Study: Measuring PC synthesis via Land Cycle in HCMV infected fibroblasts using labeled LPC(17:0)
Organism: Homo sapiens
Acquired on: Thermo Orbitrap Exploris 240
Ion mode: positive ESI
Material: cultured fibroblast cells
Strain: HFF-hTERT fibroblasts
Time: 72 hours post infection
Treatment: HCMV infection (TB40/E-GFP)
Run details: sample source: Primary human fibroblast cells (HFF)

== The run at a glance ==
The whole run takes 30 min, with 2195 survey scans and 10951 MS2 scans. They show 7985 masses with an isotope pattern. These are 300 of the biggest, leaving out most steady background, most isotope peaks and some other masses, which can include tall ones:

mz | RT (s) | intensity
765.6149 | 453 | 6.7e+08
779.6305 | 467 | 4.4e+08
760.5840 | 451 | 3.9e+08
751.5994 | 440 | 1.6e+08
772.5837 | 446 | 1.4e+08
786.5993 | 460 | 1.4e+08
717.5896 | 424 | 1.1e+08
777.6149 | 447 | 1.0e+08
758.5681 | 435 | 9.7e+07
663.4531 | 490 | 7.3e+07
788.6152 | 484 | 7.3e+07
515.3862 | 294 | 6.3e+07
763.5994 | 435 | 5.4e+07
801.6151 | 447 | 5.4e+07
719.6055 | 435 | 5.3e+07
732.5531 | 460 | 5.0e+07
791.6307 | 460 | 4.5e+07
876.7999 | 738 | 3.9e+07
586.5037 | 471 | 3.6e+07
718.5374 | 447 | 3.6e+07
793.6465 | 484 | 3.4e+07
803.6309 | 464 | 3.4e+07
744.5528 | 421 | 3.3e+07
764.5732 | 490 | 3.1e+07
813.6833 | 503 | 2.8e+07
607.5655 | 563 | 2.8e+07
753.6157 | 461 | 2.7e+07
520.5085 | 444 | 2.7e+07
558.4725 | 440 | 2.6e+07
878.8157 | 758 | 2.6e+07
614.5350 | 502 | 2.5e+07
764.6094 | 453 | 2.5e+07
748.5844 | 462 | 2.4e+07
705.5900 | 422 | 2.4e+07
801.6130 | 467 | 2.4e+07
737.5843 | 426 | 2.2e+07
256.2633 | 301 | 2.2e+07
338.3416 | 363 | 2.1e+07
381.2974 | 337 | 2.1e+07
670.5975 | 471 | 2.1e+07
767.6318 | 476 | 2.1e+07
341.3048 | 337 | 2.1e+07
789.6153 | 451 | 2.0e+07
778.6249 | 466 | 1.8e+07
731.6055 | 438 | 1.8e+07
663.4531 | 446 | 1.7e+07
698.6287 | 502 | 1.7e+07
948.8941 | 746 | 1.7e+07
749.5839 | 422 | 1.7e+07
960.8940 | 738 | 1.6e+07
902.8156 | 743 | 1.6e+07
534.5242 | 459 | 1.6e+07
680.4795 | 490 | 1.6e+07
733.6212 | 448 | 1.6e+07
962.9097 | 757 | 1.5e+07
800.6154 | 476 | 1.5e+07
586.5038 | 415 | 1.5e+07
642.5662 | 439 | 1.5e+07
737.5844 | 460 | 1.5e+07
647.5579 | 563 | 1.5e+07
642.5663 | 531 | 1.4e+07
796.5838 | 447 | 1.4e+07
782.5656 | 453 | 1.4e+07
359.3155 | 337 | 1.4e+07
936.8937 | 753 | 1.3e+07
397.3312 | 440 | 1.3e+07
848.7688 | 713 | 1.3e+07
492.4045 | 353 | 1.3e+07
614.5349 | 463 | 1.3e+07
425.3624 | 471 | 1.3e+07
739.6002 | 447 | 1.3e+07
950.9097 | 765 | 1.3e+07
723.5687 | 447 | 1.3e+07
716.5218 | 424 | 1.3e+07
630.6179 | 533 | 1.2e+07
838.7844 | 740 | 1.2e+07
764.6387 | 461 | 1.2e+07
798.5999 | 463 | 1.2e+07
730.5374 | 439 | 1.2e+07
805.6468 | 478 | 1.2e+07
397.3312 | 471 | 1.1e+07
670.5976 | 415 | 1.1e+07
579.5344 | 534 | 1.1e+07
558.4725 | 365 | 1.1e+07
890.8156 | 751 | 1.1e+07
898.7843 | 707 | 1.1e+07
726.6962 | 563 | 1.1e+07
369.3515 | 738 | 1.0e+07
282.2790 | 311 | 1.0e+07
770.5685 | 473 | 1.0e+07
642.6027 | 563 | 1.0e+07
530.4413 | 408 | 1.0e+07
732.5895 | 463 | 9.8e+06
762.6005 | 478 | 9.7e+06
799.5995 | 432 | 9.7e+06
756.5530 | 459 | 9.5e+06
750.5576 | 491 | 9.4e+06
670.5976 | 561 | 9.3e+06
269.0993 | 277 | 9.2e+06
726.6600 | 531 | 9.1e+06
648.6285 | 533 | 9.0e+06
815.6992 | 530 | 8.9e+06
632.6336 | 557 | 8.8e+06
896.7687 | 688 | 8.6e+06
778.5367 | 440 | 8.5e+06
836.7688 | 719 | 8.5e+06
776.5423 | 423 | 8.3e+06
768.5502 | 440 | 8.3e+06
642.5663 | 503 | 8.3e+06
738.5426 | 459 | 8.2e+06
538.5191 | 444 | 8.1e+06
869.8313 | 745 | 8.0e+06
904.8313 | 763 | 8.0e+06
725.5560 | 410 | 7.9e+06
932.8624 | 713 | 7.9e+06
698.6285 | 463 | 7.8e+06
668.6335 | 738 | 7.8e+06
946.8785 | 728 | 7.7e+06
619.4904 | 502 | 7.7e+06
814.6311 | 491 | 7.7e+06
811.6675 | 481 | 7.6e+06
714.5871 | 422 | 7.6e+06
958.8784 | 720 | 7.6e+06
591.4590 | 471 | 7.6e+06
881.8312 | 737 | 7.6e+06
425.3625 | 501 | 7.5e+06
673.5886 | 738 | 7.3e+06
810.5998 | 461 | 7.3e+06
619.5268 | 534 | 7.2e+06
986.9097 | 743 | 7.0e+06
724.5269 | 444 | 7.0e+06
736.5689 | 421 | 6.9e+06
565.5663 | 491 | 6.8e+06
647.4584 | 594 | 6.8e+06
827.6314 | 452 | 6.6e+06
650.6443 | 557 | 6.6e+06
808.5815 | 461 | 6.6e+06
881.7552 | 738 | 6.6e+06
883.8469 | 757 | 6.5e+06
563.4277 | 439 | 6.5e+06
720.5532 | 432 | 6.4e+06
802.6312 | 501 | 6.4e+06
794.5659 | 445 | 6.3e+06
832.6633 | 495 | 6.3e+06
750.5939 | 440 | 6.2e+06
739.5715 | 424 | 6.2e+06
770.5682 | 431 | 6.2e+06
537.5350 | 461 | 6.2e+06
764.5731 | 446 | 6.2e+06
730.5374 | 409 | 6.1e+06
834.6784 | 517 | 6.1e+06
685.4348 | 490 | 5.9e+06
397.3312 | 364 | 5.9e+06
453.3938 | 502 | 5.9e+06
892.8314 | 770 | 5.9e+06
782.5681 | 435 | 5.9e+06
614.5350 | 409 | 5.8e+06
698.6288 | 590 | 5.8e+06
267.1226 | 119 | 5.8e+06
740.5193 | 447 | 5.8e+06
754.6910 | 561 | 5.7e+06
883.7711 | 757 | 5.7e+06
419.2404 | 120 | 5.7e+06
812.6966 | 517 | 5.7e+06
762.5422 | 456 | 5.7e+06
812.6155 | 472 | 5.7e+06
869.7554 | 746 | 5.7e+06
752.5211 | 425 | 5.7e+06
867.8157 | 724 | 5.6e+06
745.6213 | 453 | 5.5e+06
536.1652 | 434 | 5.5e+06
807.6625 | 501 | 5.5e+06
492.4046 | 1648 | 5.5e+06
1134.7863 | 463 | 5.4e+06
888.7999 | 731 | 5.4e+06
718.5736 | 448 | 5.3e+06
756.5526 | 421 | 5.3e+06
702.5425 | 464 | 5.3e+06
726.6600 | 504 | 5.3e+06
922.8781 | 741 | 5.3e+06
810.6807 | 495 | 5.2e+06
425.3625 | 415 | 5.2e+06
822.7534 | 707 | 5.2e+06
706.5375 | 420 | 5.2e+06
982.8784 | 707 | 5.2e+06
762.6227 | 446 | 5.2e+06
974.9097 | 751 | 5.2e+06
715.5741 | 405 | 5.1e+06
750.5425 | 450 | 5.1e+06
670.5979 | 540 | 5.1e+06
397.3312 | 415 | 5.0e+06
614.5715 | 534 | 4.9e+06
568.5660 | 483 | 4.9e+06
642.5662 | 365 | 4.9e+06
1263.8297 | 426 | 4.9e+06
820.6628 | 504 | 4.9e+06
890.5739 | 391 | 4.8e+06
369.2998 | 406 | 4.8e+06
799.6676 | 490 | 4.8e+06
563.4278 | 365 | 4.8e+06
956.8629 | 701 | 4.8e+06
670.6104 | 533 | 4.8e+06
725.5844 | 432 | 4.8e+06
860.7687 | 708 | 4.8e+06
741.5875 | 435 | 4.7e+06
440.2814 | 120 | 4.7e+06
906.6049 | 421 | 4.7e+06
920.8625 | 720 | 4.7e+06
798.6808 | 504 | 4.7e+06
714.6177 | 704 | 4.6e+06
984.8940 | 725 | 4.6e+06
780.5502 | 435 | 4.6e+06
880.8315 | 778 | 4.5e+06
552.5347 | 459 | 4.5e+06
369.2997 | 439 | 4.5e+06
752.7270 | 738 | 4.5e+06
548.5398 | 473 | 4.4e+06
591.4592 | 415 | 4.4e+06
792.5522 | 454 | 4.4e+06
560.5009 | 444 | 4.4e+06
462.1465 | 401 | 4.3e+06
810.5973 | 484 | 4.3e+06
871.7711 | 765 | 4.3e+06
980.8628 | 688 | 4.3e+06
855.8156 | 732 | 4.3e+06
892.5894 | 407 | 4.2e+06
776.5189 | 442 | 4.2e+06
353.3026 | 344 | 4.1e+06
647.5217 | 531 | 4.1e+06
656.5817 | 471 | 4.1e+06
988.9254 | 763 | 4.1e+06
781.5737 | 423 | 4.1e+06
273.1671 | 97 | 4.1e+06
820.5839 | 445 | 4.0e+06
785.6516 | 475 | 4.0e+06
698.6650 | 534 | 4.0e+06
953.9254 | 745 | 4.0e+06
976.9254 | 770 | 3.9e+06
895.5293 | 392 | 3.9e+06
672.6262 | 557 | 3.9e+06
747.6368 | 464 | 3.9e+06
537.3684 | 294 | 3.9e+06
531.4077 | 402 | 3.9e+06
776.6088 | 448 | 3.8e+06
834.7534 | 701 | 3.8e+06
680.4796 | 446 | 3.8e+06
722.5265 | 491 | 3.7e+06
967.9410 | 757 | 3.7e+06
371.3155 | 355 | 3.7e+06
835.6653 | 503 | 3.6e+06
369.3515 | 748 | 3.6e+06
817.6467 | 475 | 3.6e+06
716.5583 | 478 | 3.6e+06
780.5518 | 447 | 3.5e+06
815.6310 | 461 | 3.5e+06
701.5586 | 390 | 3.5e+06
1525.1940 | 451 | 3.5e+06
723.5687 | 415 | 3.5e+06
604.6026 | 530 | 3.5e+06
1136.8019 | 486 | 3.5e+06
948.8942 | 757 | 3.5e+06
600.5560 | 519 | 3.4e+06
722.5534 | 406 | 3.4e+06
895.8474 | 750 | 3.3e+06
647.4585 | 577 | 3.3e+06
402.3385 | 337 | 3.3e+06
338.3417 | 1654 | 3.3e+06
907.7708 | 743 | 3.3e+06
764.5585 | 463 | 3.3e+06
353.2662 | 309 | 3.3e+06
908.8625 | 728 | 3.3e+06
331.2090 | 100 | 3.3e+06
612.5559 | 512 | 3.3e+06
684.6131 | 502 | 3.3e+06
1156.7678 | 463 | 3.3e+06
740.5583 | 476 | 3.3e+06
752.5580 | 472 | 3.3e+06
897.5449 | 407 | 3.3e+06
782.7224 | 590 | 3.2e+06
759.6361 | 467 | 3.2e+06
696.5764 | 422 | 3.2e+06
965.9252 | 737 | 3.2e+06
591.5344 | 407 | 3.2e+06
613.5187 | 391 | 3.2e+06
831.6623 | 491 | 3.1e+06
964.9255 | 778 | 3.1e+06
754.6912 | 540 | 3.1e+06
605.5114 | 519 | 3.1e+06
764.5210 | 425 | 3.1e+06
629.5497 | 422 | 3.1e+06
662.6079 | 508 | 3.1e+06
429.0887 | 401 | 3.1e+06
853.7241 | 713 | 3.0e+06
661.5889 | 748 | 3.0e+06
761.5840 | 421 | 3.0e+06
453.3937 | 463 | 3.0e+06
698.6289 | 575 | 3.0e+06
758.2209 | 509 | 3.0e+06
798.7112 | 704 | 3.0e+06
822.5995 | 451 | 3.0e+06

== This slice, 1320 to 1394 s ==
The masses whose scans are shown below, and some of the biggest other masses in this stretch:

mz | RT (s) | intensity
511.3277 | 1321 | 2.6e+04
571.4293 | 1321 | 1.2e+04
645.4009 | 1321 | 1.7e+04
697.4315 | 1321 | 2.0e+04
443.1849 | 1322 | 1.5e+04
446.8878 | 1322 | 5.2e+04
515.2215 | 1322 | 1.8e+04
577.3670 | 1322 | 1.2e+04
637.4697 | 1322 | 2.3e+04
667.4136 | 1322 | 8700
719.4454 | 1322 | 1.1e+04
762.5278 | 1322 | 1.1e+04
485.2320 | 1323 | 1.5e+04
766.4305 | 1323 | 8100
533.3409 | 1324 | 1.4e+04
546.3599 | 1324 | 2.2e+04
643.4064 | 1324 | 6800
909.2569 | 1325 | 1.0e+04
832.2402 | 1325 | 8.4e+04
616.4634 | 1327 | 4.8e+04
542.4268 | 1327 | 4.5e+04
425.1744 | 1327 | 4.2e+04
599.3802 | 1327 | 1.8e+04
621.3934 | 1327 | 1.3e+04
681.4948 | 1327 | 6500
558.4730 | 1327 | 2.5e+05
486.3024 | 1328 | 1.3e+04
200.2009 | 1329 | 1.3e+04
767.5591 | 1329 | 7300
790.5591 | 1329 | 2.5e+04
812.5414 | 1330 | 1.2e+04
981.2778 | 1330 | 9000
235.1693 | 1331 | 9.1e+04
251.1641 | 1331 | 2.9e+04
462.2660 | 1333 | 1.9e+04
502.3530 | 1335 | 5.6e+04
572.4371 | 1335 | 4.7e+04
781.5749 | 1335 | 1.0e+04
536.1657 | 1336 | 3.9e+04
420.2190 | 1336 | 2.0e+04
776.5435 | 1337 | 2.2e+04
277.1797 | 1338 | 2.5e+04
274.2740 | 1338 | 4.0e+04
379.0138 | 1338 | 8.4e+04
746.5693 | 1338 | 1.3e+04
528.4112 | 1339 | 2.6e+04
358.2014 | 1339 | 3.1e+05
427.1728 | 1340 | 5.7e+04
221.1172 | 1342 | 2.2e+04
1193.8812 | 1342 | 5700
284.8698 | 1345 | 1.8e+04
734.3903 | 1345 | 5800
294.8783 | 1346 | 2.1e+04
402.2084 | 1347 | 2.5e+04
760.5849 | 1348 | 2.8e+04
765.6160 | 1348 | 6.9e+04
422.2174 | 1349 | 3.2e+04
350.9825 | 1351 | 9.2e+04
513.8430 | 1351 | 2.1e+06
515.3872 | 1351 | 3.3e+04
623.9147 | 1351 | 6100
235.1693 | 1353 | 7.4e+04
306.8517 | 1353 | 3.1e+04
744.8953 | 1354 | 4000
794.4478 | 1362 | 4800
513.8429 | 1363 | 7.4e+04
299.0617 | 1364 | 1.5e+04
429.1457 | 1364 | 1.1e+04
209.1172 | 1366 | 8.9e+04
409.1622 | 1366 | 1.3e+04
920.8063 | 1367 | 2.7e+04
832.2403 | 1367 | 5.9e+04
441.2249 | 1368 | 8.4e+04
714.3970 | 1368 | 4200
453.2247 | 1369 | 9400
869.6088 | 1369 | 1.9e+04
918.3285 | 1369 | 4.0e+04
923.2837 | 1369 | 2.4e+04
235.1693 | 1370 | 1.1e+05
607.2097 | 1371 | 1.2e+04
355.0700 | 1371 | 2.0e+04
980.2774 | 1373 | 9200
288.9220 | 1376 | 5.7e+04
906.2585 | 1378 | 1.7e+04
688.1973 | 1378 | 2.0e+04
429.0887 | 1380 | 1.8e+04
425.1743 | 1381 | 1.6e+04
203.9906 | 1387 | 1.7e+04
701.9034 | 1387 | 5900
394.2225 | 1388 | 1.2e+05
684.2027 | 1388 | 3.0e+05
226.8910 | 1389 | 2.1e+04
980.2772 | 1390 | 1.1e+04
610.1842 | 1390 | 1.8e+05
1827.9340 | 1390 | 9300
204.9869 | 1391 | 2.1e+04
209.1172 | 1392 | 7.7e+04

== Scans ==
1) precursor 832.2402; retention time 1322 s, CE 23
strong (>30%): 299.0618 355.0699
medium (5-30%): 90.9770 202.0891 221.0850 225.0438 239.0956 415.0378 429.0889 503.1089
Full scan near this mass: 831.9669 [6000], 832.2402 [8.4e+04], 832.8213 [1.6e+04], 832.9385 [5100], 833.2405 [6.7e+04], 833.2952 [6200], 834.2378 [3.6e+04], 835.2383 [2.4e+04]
Likely siloxane background ion. This scan alone may not settle the call.

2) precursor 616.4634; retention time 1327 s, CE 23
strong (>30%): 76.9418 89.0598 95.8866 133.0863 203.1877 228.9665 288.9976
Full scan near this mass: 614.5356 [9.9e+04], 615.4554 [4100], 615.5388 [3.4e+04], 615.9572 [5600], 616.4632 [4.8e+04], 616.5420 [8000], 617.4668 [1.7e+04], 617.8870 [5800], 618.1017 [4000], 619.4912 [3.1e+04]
The ion is C30H66NO11+. This scan alone may not settle the call.
Assigned peaks:
133.0863 C6H13O3+
89.0598 C4H9O2+

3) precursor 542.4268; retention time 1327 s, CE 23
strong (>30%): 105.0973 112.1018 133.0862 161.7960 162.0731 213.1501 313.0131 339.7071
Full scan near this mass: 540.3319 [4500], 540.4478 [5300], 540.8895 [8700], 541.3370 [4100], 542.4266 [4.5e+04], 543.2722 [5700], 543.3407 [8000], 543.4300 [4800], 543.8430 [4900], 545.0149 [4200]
The ion is C27H60NO9+. This scan alone may not settle the call. Much of the strong signal is not assigned to this ion.

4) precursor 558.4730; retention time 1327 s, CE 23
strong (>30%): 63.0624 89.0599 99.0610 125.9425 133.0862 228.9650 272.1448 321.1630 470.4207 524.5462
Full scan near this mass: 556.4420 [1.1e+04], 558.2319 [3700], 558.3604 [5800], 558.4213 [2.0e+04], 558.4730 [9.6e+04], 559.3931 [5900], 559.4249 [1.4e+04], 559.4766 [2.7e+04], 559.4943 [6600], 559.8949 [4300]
Best ion formula, uncertain: C32H64NO6+. This scan alone may not settle the call. Much of the strong signal is not assigned to this ion.

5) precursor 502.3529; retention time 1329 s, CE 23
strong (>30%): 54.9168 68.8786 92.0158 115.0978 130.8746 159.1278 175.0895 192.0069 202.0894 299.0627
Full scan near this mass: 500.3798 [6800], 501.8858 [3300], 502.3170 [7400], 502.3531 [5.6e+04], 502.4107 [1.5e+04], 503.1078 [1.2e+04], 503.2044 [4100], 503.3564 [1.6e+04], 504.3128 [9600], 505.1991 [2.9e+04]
Likely siloxane background ion. This scan alone may not settle the call.

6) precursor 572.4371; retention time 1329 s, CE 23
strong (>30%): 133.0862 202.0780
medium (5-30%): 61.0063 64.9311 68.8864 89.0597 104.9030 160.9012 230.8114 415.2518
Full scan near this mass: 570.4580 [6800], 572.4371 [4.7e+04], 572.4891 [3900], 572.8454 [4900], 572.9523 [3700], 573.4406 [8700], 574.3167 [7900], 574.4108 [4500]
Best ion formula, uncertain: C28H62NO10+. This scan alone may not settle the call.

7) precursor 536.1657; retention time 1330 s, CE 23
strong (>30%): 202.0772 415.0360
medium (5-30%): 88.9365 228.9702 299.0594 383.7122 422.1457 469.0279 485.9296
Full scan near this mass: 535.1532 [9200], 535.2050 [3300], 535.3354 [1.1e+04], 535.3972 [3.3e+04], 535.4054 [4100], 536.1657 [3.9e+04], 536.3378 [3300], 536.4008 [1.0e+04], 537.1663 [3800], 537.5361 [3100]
Likely siloxane background ion. This scan alone may not settle the call.

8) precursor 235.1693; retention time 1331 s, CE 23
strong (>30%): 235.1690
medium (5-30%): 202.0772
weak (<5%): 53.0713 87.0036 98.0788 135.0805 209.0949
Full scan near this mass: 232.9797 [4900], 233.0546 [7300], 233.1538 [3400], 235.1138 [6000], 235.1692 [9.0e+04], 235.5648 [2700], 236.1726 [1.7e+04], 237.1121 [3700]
Best ion formula, uncertain: C15H23O2+. This scan alone may not settle the call.

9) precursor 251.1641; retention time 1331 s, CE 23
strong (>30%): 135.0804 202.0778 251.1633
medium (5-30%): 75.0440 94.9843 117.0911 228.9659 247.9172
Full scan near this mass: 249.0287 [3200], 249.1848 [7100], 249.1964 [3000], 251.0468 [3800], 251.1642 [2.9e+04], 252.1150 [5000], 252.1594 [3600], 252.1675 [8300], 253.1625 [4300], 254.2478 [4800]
Best ion formula, uncertain: C15H23O3+.
Assigned peaks:
251.1633 C15H23O3+ (precursor)
135.0804 C9H11O+
117.0911 C6H13O2+
75.0440 C3H7O2+

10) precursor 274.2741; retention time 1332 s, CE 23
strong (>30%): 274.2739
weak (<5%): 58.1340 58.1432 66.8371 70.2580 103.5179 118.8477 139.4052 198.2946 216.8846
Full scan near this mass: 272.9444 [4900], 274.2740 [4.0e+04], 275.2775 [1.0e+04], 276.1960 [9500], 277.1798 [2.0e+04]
Best ion formula, uncertain: C16H36NO2+. This scan alone may not settle the call.

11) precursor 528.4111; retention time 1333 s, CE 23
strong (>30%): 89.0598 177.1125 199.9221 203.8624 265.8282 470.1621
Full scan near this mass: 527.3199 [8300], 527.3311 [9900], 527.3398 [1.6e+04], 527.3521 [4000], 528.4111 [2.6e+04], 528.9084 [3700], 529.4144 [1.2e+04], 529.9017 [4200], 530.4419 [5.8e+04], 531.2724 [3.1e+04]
Best ion formula, uncertain: C26H58NO9+. This scan alone may not settle the call. Much of the strong signal is not assigned to this ion.

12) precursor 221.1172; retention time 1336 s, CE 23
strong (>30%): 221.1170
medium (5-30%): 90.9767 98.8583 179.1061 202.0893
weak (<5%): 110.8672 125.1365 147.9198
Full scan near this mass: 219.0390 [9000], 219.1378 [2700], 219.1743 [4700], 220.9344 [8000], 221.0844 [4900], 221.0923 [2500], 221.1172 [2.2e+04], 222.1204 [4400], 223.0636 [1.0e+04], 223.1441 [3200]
Best ion formula, uncertain: C13H17O3+. May be an in-source fragment.

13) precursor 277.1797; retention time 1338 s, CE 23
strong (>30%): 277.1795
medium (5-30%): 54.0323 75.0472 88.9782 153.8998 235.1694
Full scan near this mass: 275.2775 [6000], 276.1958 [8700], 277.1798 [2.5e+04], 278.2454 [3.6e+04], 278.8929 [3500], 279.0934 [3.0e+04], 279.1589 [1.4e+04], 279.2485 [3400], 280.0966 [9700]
Best ion formula, uncertain: C17H25O3+.

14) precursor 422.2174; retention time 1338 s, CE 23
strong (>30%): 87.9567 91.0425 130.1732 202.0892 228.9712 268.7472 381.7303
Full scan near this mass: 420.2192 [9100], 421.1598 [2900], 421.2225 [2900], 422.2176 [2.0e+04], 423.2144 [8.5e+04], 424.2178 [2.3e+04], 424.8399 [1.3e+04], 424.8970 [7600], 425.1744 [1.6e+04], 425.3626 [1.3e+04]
Best ion formula, uncertain: C22H32NO7+. This scan alone may not settle the call. Much of the strong signal is not assigned to this ion.

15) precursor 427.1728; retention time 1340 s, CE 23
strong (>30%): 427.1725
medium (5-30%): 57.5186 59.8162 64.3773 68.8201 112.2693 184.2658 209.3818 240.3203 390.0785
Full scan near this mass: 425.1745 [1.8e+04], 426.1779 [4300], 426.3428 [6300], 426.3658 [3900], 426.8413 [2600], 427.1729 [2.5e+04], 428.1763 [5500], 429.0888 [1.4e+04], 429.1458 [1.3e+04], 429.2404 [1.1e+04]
Best ion formula, uncertain: C22H28NaO7+. This ion alone may not settle the call.

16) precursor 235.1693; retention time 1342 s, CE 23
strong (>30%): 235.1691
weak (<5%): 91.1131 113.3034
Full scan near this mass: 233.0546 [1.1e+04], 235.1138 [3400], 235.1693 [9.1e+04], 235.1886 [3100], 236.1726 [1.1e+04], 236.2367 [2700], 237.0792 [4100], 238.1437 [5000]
Best ion formula, uncertain: C15H23O2+. This scan alone may not settle the call.

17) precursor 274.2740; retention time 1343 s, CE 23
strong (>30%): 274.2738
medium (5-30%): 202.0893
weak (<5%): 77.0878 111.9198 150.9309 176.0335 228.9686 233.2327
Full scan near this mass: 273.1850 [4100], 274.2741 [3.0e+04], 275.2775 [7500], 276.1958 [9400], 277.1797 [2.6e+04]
Best ion formula, uncertain: C16H36NO2+.

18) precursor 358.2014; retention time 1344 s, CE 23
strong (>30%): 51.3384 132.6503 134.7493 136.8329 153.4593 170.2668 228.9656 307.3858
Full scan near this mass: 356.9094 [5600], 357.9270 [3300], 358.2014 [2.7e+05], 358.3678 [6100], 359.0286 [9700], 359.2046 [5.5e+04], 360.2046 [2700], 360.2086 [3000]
The ion is C21H28NO4+. This scan alone may not settle the call. Much of the strong signal is not assigned to this ion.

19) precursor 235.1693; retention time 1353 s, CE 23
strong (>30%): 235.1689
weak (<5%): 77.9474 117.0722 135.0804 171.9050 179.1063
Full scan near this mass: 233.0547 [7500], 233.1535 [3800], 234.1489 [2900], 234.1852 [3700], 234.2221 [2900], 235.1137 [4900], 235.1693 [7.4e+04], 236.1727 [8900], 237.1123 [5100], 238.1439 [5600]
The ion is C15H23O2+.
Assigned peaks:
235.1689 C15H23O2+ (precursor)
179.1063 C11H15O2+
135.0804 C9H11O+
Chance of each structure for C15H22O2 [M+H]+:
2-(3-hydroxy-4-methylphenyl)-6-methylheptan-4-one, Cc1ccc(C(C)CC(=O)CC(C)C)cc1O 0.11
2-ethyl-4,5,5-trimethyl-2-phenyl-1,3-dioxane, CCC1(c2ccccc2)OCC(C)(C)C(C)O1 0.05
2-ethyl-4,4,6-trimethyl-2-phenyl-1,3-dioxane, CCC1(c2ccccc2)OC(C)CC(C)(C)O1 0.05
something else 0.79

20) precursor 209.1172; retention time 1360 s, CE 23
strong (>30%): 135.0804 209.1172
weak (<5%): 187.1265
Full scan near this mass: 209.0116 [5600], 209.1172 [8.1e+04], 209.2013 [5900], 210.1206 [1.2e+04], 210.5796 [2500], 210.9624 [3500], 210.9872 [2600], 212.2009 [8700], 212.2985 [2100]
The ion is C12H17O3+.
Assigned peaks:
209.1172 C12H17O3+ (precursor)
135.0804 C9H11O+
Chance of each structure for C12H16O3 [M+H]+:
ethyl 2-(4-methoxyphenyl)propanoate, CCOC(=O)C(C)c1ccc(OC)cc1 0.15
something else 0.85

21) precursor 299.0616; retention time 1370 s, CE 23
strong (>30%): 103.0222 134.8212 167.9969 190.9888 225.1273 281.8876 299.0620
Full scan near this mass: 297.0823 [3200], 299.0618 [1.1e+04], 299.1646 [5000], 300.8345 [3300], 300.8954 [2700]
Best ion formula, uncertain: C20H12OP+. May be an in-source fragment. Much of the strong signal is not assigned to this ion.

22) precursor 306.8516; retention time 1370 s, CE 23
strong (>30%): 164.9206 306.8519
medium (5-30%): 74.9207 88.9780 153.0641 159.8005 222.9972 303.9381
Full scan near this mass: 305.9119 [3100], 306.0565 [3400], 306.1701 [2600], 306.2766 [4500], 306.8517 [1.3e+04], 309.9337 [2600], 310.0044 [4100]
Likely inorganic or metal-containing ion.

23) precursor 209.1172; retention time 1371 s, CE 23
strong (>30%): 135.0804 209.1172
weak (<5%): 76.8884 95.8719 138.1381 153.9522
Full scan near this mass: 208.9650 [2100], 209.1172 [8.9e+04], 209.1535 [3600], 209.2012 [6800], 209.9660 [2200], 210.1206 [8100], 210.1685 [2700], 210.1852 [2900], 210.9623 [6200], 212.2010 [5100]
The ion is C12H17O3+.
Assigned peaks:
209.1172 C12H17O3+ (precursor)
135.0804 C9H11O+

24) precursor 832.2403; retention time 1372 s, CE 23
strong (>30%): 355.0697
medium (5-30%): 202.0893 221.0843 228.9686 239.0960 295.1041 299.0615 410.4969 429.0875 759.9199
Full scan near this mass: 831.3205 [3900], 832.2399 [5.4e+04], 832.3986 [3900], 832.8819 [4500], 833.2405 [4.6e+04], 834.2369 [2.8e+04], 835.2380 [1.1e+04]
Likely siloxane background ion. This scan alone may not settle the call.

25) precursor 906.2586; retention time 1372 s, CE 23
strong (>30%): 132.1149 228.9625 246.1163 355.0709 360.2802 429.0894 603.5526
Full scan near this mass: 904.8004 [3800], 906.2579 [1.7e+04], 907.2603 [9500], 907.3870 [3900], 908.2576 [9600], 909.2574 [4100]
Likely siloxane background ion. This scan alone may not settle the call.

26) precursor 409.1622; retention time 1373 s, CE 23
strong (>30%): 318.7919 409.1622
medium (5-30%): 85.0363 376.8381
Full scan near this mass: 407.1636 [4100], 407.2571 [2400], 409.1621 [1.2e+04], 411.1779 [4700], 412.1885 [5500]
Best ion formula, uncertain: C22H26NaO6+. This ion alone may not settle the call.

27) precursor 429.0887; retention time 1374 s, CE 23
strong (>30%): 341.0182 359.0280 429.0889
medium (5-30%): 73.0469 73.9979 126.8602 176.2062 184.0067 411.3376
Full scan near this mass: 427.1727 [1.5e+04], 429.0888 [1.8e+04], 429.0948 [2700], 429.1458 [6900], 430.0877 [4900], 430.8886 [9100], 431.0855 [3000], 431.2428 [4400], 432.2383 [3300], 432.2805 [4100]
Likely siloxane background ion.

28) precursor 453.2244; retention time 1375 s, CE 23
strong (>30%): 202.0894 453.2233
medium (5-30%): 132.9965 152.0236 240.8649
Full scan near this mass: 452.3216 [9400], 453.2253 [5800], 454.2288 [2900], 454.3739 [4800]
Best ion formula, uncertain: C25H34NaO6+. This ion alone may not settle the call.

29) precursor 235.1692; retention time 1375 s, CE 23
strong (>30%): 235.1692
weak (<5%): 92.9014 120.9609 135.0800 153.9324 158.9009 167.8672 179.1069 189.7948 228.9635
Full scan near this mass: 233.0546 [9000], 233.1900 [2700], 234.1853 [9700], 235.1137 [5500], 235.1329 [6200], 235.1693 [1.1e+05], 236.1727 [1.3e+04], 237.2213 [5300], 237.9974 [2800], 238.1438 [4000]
The ion is C15H23O2+.

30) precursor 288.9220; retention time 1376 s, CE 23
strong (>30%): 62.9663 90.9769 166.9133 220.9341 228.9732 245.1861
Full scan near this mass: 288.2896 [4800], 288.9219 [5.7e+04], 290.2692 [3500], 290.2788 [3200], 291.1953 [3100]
Likely inorganic or metal-containing ion.

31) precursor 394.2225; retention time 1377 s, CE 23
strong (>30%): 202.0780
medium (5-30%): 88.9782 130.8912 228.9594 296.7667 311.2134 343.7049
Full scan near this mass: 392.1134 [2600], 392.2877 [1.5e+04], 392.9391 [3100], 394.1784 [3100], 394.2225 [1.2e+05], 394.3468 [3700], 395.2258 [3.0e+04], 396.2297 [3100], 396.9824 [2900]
Candidate ion formulas, none certain: C21H32NO6+ 0.15. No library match.

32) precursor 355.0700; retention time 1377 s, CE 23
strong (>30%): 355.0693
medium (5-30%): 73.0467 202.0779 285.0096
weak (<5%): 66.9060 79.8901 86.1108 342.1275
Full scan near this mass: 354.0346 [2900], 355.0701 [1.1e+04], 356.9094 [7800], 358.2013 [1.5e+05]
Likely siloxane background ion.

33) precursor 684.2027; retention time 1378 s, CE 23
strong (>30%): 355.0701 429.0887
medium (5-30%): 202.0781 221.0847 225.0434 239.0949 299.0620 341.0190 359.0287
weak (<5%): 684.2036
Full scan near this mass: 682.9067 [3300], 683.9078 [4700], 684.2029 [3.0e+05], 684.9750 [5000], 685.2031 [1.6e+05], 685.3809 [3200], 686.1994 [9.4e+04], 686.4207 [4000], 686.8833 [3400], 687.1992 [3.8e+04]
Likely siloxane background ion.

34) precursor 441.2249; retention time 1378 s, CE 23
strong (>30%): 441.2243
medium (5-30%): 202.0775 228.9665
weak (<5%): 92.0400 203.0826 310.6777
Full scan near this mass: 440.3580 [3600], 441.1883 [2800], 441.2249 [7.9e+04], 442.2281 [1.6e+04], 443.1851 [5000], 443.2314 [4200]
No confident formula. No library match.

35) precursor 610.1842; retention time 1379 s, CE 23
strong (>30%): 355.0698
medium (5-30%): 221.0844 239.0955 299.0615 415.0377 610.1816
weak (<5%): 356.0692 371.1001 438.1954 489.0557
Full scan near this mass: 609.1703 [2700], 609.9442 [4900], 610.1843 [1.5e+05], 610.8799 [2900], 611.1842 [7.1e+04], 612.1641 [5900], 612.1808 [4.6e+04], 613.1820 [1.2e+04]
Likely siloxane background ion.

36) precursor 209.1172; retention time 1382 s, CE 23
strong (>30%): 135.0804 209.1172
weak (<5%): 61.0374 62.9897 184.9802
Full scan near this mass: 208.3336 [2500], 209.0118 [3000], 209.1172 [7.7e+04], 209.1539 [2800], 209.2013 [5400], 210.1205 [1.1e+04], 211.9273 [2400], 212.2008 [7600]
The ion is C12H17O3+.
Assigned peaks:
209.1172 C12H17O3+ (precursor)
135.0804 C9H11O+
Chance of each structure for C12H16O3 [M+H]+:
ethyl 2-(4-methoxyphenyl)propanoate, CCOC(=O)C(C)c1ccc(OC)cc1 0.10
something else 0.90

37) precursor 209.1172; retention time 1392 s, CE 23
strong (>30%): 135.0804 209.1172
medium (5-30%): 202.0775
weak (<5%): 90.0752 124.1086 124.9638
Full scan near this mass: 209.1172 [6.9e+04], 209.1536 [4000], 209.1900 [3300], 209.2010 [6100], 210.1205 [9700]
The ion is C12H17O3+.
Assigned peaks:
209.1172 C12H17O3+ (precursor)
135.0804 C9H11O+
Chance of each structure for C12H16O3 [M+H]+:
ethyl 2-(4-methoxyphenyl)propanoate, CCOC(=O)C(C)c1ccc(OC)cc1 0.10
something else 0.90

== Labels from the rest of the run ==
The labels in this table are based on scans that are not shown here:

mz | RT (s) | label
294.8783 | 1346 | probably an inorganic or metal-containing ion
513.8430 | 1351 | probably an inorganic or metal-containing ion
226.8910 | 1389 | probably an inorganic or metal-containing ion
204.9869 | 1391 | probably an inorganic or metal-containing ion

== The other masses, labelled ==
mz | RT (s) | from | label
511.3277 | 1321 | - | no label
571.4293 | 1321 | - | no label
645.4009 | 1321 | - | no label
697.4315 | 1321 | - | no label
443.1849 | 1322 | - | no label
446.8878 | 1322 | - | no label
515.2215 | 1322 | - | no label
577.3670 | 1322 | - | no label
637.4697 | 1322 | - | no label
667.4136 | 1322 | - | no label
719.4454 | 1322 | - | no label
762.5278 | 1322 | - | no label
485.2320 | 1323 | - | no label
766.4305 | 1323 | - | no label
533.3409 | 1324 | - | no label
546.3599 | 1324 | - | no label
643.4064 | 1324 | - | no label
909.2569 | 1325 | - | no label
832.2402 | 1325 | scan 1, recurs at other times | probably a siloxane background ion (perhaps background, or a peak's tail)
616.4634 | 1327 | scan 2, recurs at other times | probably C30H66NO11+ (perhaps background, or a peak's tail)
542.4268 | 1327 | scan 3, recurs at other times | probably C27H60NO9+ (the spectrum may be mixed) (perhaps background, or a peak's tail)
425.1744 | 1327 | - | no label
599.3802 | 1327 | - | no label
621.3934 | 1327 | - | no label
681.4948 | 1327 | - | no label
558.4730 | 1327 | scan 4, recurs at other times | tentatively C32H64NO6+ (the spectrum may be mixed) (perhaps background, or a peak's tail)
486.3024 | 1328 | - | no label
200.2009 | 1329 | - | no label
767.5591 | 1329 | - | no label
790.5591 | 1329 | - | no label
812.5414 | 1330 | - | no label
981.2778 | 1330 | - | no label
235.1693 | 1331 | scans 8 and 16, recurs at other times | tentatively C15H23O2+ (perhaps background, or a peak's tail)
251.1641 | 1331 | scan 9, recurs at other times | tentatively C15H23O3+ (perhaps background, or a peak's tail)
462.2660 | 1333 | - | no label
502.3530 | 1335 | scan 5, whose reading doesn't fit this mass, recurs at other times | no label (perhaps background, or a peak's tail)
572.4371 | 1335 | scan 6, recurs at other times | tentatively C28H62NO10+ (perhaps background, or a peak's tail)
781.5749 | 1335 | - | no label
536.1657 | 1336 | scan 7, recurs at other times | probably a siloxane background ion (perhaps background, or a peak's tail)
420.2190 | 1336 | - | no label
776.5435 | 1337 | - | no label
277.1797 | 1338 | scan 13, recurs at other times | tentatively C17H25O3+ (perhaps background, or a peak's tail)
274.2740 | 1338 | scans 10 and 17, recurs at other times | tentatively C16H36NO2+ (perhaps background, or a peak's tail)
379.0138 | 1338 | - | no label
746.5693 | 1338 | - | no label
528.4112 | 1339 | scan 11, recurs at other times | tentatively C26H58NO9+ (the spectrum may be mixed) (perhaps background, or a peak's tail)
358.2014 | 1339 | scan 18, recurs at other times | probably C21H28NO4+ (the spectrum may be mixed) (perhaps background, or a peak's tail)
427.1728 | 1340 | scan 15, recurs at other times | tentatively C22H28NaO7+ (perhaps background, or a peak's tail)
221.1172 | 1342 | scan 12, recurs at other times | tentatively C13H17O3+ (perhaps background, or a peak's tail)
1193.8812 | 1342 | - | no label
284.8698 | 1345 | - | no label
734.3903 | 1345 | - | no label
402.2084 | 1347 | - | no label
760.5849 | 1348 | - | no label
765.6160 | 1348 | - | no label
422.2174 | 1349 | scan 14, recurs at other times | tentatively C22H32NO7+ (the spectrum may be mixed) (perhaps background, or a peak's tail)
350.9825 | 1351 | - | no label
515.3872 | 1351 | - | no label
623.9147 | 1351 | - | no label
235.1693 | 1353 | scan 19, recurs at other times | C15H23O2+ (perhaps background, or a peak's tail)
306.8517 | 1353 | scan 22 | probably an inorganic or metal-containing ion
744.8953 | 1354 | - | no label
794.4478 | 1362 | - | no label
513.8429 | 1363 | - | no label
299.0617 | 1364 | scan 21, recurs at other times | tentatively C20H12OP+ (the spectrum may be mixed) (perhaps background, or a peak's tail)
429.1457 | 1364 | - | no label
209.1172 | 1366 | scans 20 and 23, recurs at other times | C12H17O3+ (perhaps background, or a peak's tail)
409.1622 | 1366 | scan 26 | tentatively C22H26NaO6+
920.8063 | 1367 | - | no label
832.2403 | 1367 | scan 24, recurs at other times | probably a siloxane background ion (perhaps background, or a peak's tail)
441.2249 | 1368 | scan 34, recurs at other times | no label (perhaps background, or a peak's tail)
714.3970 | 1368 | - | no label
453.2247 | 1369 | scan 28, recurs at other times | tentatively C25H34NaO6+ (perhaps background, or a peak's tail)
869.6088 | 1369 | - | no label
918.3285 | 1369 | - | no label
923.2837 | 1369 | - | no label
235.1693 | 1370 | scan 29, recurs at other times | probably C15H23O2+ (perhaps background, or a peak's tail)
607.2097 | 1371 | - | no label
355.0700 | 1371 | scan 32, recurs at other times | probably a siloxane background ion (perhaps background, or a peak's tail)
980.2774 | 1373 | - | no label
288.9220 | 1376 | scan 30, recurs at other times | probably an inorganic or metal-containing ion (perhaps background, or a peak's tail)
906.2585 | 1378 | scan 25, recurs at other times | probably a siloxane background ion (perhaps background, or a peak's tail)
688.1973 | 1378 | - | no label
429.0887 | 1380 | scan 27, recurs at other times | probably a siloxane background ion (perhaps background, or a peak's tail)
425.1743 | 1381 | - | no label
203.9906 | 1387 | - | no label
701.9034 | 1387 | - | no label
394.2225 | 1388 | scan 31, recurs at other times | no label (perhaps background, or a peak's tail)
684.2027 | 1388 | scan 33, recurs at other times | probably a siloxane background ion (perhaps background, or a peak's tail)
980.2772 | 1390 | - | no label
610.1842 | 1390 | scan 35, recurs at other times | probably a siloxane background ion (perhaps background, or a peak's tail)
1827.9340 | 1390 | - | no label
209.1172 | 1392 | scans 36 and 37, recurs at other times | C12H17O3+ (perhaps background, or a peak's tail)